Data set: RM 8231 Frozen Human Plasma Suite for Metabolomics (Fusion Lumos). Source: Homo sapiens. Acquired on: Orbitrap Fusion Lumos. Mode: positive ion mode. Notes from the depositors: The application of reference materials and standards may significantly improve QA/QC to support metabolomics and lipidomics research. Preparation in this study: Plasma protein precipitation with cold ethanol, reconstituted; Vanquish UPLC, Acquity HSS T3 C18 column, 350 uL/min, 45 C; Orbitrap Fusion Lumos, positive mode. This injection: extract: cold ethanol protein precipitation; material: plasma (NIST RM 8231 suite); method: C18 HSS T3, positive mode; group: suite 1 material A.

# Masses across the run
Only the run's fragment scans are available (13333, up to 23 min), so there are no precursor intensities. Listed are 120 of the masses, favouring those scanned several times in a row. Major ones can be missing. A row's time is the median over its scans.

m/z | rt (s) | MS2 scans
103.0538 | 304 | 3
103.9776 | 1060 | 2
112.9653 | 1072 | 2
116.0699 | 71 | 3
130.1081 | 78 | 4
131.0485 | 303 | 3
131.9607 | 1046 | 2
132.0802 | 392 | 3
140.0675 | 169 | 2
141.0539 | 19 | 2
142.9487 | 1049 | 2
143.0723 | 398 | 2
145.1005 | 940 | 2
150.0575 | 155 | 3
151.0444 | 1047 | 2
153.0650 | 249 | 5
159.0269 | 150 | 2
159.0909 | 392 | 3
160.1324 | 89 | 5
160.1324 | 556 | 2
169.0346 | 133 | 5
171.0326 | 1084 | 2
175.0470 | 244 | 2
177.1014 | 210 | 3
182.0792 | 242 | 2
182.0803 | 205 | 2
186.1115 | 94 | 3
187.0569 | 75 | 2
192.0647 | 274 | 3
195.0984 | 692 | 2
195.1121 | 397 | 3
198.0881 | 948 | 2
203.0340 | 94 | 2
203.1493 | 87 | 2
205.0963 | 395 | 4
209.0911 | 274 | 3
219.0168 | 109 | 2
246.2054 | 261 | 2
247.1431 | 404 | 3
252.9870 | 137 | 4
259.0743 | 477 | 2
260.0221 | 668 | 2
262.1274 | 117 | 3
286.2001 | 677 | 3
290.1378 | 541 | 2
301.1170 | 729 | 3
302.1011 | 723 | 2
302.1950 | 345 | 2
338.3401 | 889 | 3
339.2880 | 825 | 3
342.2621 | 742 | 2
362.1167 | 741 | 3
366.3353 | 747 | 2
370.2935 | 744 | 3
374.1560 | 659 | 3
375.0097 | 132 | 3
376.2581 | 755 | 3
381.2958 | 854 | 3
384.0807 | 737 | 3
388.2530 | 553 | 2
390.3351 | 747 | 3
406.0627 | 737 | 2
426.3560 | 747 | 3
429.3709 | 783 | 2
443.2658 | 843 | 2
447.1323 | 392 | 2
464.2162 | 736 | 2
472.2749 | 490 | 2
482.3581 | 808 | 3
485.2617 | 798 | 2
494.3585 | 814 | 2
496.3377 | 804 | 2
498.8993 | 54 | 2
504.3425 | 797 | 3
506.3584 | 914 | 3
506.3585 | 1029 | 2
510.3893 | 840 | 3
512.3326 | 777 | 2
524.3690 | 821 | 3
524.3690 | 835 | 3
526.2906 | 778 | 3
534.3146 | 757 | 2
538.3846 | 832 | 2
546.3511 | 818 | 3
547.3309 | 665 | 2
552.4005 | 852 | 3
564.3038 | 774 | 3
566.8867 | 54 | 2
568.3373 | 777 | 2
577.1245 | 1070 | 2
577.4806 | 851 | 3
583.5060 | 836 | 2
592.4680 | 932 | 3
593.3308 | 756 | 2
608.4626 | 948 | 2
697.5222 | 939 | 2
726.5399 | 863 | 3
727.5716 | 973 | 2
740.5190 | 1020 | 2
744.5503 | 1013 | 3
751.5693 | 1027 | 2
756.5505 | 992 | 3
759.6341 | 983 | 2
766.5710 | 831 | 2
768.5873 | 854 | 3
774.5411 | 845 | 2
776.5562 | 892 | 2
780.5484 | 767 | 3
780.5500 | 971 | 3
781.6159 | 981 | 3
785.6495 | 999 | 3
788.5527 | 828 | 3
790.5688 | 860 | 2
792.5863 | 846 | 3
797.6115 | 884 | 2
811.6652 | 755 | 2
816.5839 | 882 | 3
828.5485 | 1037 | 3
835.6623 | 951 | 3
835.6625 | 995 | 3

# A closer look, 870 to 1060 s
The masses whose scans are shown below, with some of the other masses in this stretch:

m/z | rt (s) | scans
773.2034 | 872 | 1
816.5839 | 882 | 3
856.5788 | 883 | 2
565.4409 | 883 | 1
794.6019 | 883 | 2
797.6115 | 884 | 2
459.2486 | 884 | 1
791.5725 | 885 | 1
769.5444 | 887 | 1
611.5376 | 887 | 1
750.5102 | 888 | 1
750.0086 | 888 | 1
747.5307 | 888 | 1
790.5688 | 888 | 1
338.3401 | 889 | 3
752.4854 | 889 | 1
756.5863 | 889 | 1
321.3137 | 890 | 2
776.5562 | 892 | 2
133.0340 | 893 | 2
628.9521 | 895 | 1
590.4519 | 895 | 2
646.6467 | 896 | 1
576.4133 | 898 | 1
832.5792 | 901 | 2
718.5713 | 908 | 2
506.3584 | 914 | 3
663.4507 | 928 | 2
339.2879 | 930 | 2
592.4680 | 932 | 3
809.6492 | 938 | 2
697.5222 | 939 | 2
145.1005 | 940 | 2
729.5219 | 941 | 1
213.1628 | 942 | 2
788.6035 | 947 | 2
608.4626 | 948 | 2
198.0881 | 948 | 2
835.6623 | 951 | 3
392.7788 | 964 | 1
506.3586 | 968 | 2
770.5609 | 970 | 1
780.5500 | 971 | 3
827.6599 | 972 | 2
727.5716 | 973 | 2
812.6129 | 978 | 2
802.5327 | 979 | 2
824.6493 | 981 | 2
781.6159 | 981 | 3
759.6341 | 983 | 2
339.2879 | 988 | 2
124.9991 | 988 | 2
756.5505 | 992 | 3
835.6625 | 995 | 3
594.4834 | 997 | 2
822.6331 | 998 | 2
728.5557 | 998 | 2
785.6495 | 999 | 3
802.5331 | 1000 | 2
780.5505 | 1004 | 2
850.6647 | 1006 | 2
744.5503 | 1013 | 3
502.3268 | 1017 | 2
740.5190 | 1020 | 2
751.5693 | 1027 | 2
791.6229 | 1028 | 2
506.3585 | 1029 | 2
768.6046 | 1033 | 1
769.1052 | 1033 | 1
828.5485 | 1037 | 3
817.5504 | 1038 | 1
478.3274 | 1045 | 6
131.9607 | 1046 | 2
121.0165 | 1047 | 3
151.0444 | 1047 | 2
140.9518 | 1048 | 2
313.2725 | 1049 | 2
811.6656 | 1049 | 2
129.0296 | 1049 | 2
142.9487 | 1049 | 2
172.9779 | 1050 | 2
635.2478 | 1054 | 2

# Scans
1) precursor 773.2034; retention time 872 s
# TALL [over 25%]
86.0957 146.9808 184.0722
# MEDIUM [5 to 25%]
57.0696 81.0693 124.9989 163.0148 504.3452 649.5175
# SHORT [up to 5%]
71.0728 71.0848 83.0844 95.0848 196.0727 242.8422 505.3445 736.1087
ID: Low-mass fragments fit 86.0957 C5H12N+, 81.0693 C6H9+, 57.0696 C4H9+.

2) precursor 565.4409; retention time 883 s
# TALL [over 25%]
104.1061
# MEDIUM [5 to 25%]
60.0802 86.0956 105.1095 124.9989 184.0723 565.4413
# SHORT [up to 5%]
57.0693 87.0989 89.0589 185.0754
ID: Probably LPC O-22:1, C30H62NO6P, as [M+H]+. The selected precursor is its M+1 isotope peak.

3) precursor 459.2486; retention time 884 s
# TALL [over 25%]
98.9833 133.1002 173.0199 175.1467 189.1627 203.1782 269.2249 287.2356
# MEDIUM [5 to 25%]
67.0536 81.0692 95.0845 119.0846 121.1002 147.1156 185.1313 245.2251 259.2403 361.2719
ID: Probably LPA 20:4, C23H39O7P, as [M+H]+.
Peak formulas, by exact mass:
- m/z 67.0536 C5H7+
- m/z 81.0692 C6H9+
- m/z 95.0845 C7H11+
- m/z 98.9833 H4O4P+
- m/z 119.0846 C9H11+
- m/z 121.1002 C9H13+
- m/z 133.1002 C10H13+
- m/z 147.1156 C11H15+
- m/z 173.0199 C3H10O6P+
- m/z 175.1467 C13H19+
- m/z 185.1313 C14H17+
- m/z 189.1627 C14H21+
- m/z 203.1782 C15H23+
- m/z 245.2251 C18H29+
- m/z 259.2403 C19H31+
- m/z 269.2249 C20H29+
- m/z 287.2356 C20H31O+ loss of C3H9O6P
- m/z 361.2719 C23H37O3+ loss of H3PO4

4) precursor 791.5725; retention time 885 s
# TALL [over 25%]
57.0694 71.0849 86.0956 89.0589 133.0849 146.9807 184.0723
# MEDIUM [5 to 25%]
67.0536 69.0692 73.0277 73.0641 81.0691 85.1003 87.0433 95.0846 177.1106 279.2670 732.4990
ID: Ion formula probably C44H82NNaO7P+. Class: Glycerophospholipids. The selected precursor is its M+1 isotope peak.

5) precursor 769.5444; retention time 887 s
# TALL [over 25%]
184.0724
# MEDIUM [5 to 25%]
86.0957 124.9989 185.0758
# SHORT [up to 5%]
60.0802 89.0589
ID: C42H78N2O8P+; most likely C42H74NO8P as [M+NH4]+. No structure assigned. Class: Glycerophospholipids.
Peak formulas, by exact mass:
- m/z 86.0957 C5H12N+
- m/z 124.9989 C2H6O4P+
- m/z 184.0724 C5H15NO4P+

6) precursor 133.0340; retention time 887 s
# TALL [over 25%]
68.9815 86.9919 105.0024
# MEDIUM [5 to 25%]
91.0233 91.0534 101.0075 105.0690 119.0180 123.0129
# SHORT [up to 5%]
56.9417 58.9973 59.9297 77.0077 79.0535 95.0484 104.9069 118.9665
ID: Likely magnesium adduct ion: MgC3H9O4+.

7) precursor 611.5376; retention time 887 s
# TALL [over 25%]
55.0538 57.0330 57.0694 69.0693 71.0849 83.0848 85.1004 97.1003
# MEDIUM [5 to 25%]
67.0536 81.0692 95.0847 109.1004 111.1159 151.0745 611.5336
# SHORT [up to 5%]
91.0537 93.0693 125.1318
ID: Ion formula probably C41H71O3+. Another ion of the same compound would help confirm this.
Peak formulas, by exact mass:
- m/z 55.0538 C4H7+
- m/z 57.0330 C3H5O+
- m/z 57.0694 C4H9+
- m/z 67.0536 C5H7+
- m/z 69.0693 C5H9+
- m/z 71.0849 C5H11+
- m/z 81.0692 C6H9+
- m/z 83.0848 C6H11+
- m/z 85.1004 C6H13+
- m/z 91.0537 C7H7+
- m/z 93.0693 C7H9+
- m/z 95.0847 C7H11+
- m/z 97.1003 C7H13+
- m/z 109.1004 C8H13+
- m/z 111.1159 C8H15+
- m/z 125.1318 C9H17+
- m/z 151.0745 C9H11O2+
- m/z 611.5336 precursor

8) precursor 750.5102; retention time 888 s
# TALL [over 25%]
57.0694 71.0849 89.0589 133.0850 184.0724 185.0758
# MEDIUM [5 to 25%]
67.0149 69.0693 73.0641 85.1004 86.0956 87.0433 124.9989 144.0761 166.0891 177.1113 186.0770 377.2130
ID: Low-mass fragments fit 144.0761 C5H10N3O2+, 133.0850 C6H13O3+, 89.0589 C4H9O2+, 87.0433 C4H7O2+, 86.0956 C5H12N+, 85.1004 C6H13+, 73.0641 C4H9O+, 71.0849 C5H11+, 69.0693 C5H9+, 57.0694 C4H9+.

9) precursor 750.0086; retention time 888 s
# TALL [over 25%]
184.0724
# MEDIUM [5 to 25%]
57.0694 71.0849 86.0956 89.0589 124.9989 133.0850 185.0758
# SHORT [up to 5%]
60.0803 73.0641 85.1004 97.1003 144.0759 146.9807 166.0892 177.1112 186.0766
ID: Low-mass fragments fit 133.0850 C6H13O3+, 89.0589 C4H9O2+, 86.0956 C5H12N+, 71.0849 C5H11+, 57.0694 C4H9+.

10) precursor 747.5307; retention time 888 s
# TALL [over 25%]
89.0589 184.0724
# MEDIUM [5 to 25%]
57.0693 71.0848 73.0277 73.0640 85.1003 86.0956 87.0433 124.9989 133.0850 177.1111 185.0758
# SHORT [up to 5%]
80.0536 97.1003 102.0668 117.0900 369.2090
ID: Low-mass fragments fit 133.0850 C6H13O3+, 89.0589 C4H9O2+, 87.0433 C4H7O2+, 86.0956 C5H12N+, 85.1003 C6H13+, 73.0640 C4H9O+, 73.0277 C3H5O2+, 71.0848 C5H11+, 57.0693 C4H9+.

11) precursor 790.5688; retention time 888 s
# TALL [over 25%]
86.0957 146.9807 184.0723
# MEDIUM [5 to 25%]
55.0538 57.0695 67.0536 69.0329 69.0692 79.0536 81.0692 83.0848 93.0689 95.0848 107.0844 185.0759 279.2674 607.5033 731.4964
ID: Tentatively the lipid PC O-36:4 (C44H82NO7P, [M+Na]+).
Peak formulas, by exact mass:
- m/z 55.0538 C4H7+
- m/z 57.0695 C4H9+
- m/z 67.0536 C5H7+
- m/z 69.0329 C4H5O+
- m/z 69.0692 C5H9+
- m/z 79.0536 C6H7+
- m/z 81.0692 C6H9+
- m/z 83.0848 C6H11+
- m/z 86.0957 C5H12N+
- m/z 93.0689 C7H9+
- m/z 95.0848 C7H11+
- m/z 107.0844 C8H11+
- m/z 146.9807 C2H5NaO4P+

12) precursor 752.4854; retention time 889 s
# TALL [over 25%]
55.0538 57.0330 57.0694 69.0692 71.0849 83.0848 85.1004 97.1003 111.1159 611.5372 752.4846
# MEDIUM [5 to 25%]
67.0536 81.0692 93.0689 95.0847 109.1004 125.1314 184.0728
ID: Low-mass fragments fit 125.1314 C9H17+, 111.1159 C8H15+, 109.1004 C8H13+, 97.1003 C7H13+, 95.0847 C7H11+, 93.0689 C7H9+, 85.1004 C6H13+, 83.0848 C6H11+, 81.0692 C6H9+, 71.0849 C5H11+, 69.0692 C5H9+, 67.0536 C5H7+, 57.0694 C4H9+, 57.0330 C3H5O+, 55.0538 C4H7+. Ranked ion formulas (unconfirmed): C48H66NO6+ 0.44.

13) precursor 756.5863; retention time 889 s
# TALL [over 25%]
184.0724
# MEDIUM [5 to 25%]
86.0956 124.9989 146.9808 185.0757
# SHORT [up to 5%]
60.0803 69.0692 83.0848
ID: Ion formula probably C43H83NO7P+.
Peak formulas, by exact mass:
- m/z 86.0956 C5H12N+
- m/z 124.9989 C2H6O4P+
- m/z 184.0724 C5H15NO4P+

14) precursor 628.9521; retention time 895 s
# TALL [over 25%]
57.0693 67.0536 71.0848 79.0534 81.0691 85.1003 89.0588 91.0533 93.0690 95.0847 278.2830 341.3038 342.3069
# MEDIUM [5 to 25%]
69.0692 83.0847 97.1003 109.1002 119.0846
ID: Low-mass fragments fit 119.0846 C9H11+, 109.1002 C8H13+, 97.1003 C7H13+, 95.0847 C7H11+, 93.0690 C7H9+, 91.0533 C7H7+, 89.0588 C4H9O2+, 85.1003 C6H13+, 83.0847 C6H11+, 81.0691 C6H9+, 79.0534 C6H7+, 71.0848 C5H11+, 69.0692 C5H9+, 67.0536 C5H7+, 57.0693 C4H9+.

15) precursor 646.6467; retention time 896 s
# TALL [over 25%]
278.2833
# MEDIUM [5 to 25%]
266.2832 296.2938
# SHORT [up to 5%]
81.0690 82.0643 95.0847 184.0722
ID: The ion is C43H84NO2+.

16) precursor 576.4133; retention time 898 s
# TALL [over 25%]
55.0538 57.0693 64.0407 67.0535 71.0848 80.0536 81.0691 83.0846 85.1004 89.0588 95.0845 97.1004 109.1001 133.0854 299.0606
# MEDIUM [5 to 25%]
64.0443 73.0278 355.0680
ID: Low-mass fragments fit 133.0854 C6H13O3+, 109.1001 C8H13+, 97.1004 C7H13+, 95.0845 C7H11+, 89.0588 C4H9O2+, 85.1004 C6H13+, 83.0846 C6H11+, 81.0691 C6H9+, 73.0278 C3H5O2+, 71.0848 C5H11+, 67.0535 C5H7+, 57.0693 C4H9+, 55.0538 C4H7+.

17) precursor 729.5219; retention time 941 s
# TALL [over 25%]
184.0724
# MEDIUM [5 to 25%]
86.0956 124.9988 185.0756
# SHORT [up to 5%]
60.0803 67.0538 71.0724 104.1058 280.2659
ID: Tentatively the lipid PC 32:3 (C40H74NO8P, [M+H]+). The selected precursor is its M+1 isotope peak.

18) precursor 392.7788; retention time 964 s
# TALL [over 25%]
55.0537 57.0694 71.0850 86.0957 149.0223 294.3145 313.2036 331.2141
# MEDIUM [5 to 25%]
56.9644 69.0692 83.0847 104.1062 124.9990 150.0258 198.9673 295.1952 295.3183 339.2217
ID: Low-mass fragments fit 104.1062 C5H14NO+, 86.0957 C5H12N+, 83.0847 C6H11+, 71.0850 C5H11+, 69.0692 C5H9+, 57.0694 C4H9+, 55.0537 C4H7+.

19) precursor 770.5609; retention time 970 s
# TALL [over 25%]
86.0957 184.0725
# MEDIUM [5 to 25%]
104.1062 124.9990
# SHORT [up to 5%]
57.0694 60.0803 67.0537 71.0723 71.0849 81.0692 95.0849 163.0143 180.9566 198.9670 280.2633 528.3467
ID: Low-mass fragments fit 104.1062 C5H14NO+, 86.0957 C5H12N+.

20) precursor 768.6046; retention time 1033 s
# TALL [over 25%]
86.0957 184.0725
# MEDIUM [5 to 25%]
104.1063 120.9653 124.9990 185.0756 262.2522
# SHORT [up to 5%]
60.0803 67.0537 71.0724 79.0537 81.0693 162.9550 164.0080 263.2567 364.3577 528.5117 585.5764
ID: Low-mass fragments fit 104.1063 C5H14NO+, 86.0957 C5H12N+.

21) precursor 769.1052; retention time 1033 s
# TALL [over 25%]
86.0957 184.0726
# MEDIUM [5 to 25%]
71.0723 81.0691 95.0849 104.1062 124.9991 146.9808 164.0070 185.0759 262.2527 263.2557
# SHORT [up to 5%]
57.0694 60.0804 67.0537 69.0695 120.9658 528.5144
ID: Low-mass fragments fit 104.1062 C5H14NO+, 95.0849 C7H11+, 86.0957 C5H12N+, 81.0691 C6H9+.

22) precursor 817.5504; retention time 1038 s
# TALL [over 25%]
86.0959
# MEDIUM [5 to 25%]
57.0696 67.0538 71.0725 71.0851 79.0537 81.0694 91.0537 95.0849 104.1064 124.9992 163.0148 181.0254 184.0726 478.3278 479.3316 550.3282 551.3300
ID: Low-mass fragments fit 104.1064 C5H14NO+, 95.0849 C7H11+, 91.0537 C7H7+, 86.0959 C5H12N+, 81.0694 C6H9+, 79.0537 C6H7+, 71.0851 C5H11+, 67.0538 C5H7+, 57.0696 C4H9+.

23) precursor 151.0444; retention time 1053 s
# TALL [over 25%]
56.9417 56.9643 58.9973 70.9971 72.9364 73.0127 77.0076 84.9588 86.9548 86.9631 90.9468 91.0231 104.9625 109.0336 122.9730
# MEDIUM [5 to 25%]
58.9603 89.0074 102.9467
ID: Losses from the precursor: C2H2O to 109.0336, C2H4O2 to 91.0231.

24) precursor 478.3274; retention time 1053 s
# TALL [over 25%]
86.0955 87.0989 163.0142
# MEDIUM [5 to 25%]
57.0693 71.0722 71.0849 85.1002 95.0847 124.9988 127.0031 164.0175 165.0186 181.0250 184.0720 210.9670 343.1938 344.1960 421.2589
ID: Probably LPC 16:0, C24H50NO7P, as [M+H-H2O]+.
Peak formulas, by exact mass:
- m/z 57.0693 C4H9+
- m/z 71.0849 C5H11+
- m/z 85.1002 C6H13+
- m/z 86.0955 C5H12N+
- m/z 95.0847 C7H11+
- m/z 124.9988 C2H6O4P+
- m/z 163.0142 C5H8O4P+
- m/z 181.0250 C5H10O5P+
- m/z 184.0720 C5H15NO4P+

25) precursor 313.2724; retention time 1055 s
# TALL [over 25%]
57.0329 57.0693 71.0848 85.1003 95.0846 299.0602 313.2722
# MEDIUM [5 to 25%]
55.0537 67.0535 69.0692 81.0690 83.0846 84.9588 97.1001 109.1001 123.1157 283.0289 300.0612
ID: Tentatively the lipid MG 16:0 (C19H38O4, [M+H-H2O]+).
Peak formulas, by exact mass:
- m/z 55.0537 C4H7+
- m/z 57.0329 C3H5O+
- m/z 57.0693 C4H9+
- m/z 67.0535 C5H7+
- m/z 69.0692 C5H9+
- m/z 71.0848 C5H11+
- m/z 81.0690 C6H9+
- m/z 83.0846 C6H11+
- m/z 85.1003 C6H13+
- m/z 95.0846 C7H11+
- m/z 97.1001 C7H13+
- m/z 109.1001 C8H13+
- m/z 123.1157 C9H15+ loss of C10H22O3
- m/z 313.2722 precursor

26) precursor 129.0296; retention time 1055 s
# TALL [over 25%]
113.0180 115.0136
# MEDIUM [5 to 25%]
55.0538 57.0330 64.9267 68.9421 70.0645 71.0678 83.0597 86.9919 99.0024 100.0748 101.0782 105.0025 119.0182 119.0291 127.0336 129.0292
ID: Likely magnesium adduct ion: MgC6H5N2+.

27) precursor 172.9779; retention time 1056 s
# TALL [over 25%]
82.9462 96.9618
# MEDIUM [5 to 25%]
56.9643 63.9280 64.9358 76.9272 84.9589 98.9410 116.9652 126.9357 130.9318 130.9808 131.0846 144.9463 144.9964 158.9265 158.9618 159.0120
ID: Likely inorganic or metal-containing ion.

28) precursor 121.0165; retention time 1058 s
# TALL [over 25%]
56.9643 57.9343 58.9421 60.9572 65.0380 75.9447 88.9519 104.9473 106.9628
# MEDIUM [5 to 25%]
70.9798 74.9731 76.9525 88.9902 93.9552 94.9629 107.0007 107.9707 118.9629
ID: Likely inorganic or metal-containing ion.

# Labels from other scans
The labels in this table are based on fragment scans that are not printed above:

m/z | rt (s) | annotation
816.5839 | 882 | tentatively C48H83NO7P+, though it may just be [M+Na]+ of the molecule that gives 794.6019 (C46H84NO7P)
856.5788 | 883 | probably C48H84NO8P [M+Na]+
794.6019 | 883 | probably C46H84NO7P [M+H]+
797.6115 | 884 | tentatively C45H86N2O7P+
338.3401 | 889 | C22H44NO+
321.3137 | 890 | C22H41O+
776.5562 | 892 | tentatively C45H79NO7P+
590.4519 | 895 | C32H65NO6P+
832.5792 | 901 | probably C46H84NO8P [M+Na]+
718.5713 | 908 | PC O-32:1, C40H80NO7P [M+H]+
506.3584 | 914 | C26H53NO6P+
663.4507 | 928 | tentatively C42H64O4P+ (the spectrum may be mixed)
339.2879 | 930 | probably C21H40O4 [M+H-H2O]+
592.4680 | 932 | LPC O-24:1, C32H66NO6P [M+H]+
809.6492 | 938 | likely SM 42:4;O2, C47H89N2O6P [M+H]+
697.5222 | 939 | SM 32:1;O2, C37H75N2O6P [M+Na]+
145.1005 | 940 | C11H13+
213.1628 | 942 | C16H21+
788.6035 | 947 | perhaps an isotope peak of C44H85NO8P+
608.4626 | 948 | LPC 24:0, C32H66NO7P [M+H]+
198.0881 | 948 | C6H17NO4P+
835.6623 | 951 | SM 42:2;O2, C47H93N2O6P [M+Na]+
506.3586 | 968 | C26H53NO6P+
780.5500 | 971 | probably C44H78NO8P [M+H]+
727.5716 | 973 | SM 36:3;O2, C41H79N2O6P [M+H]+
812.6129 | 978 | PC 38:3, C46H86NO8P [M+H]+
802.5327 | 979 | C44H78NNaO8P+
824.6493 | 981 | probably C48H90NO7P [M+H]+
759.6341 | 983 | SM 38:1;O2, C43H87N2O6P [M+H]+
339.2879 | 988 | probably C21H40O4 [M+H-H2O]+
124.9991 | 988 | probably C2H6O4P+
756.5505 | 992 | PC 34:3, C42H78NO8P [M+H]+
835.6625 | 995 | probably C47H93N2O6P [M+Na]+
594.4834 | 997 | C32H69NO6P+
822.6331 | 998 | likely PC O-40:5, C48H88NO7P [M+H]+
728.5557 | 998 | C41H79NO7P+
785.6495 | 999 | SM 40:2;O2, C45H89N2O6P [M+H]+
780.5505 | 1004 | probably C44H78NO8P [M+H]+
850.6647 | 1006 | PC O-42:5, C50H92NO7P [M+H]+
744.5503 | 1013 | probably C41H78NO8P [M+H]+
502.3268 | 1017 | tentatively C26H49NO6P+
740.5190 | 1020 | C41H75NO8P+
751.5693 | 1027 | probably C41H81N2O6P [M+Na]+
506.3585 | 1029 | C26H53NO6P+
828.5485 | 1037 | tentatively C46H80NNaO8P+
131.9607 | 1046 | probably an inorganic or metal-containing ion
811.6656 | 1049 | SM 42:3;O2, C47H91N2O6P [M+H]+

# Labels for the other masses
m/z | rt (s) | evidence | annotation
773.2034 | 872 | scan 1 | unknown
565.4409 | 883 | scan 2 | perhaps an isotope peak of C30H63NO6P+
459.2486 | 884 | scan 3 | likely LPA 20:4, C23H39O7P [M+H]+
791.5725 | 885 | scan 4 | perhaps an isotope peak of C44H82NNaO7P+
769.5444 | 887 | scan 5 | probably C42H74NO8P [M+NH4]+
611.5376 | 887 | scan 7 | tentatively C41H71O3+
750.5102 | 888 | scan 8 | unknown
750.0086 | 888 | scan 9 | unknown
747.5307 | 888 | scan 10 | unknown
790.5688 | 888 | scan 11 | tentatively PC O-36:4, C44H82NO7P [M+Na]+
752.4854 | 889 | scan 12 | unknown
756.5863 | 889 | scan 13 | tentatively C43H83NO7P+
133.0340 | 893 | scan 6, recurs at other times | probably a magnesium adduct ion (perhaps background, or a peak's tail)
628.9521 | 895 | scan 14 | unknown
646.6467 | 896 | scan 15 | probably C43H84NO2+
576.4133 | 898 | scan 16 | unknown
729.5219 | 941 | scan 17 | perhaps an isotope peak of C40H75NO8P+
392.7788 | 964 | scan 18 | unknown
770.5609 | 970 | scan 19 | unknown
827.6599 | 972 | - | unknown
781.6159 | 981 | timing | probably [M+Na]+ of the molecule that gives 759.6341 (SM 38:1;O2)
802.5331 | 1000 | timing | probably [M+Na]+ of the molecule that gives 780.5505 (C44H78NO8P)
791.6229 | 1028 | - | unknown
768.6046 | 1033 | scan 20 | unknown
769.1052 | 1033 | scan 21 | unknown
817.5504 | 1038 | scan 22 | unknown
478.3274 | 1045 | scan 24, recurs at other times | likely LPC 16:0, C24H50NO7P [M+H-H2O]+ (perhaps background, or a peak's tail)
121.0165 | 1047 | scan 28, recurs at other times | probably an inorganic or metal-containing ion (perhaps background, or a peak's tail)
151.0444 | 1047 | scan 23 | unknown
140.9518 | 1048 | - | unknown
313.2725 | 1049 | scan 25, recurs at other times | tentatively MG 16:0, C19H38O4 [M+H-H2O]+ (perhaps background, or a peak's tail)
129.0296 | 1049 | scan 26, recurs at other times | probably a magnesium adduct ion (perhaps background, or a peak's tail)
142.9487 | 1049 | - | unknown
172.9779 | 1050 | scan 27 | probably an inorganic or metal-containing ion
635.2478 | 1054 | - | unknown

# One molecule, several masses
- At 983 s, 2 masses probably come from one molecule, SM 38:1;O2 (C43H87N2O6P): 759.6341 [M+H]+ and 781.6159 [M+Na]+.
- At 1004 s, 2 masses probably come from one molecule, C44H78NO8P: 780.5505 [M+H]+ and 802.5331 [M+Na]+.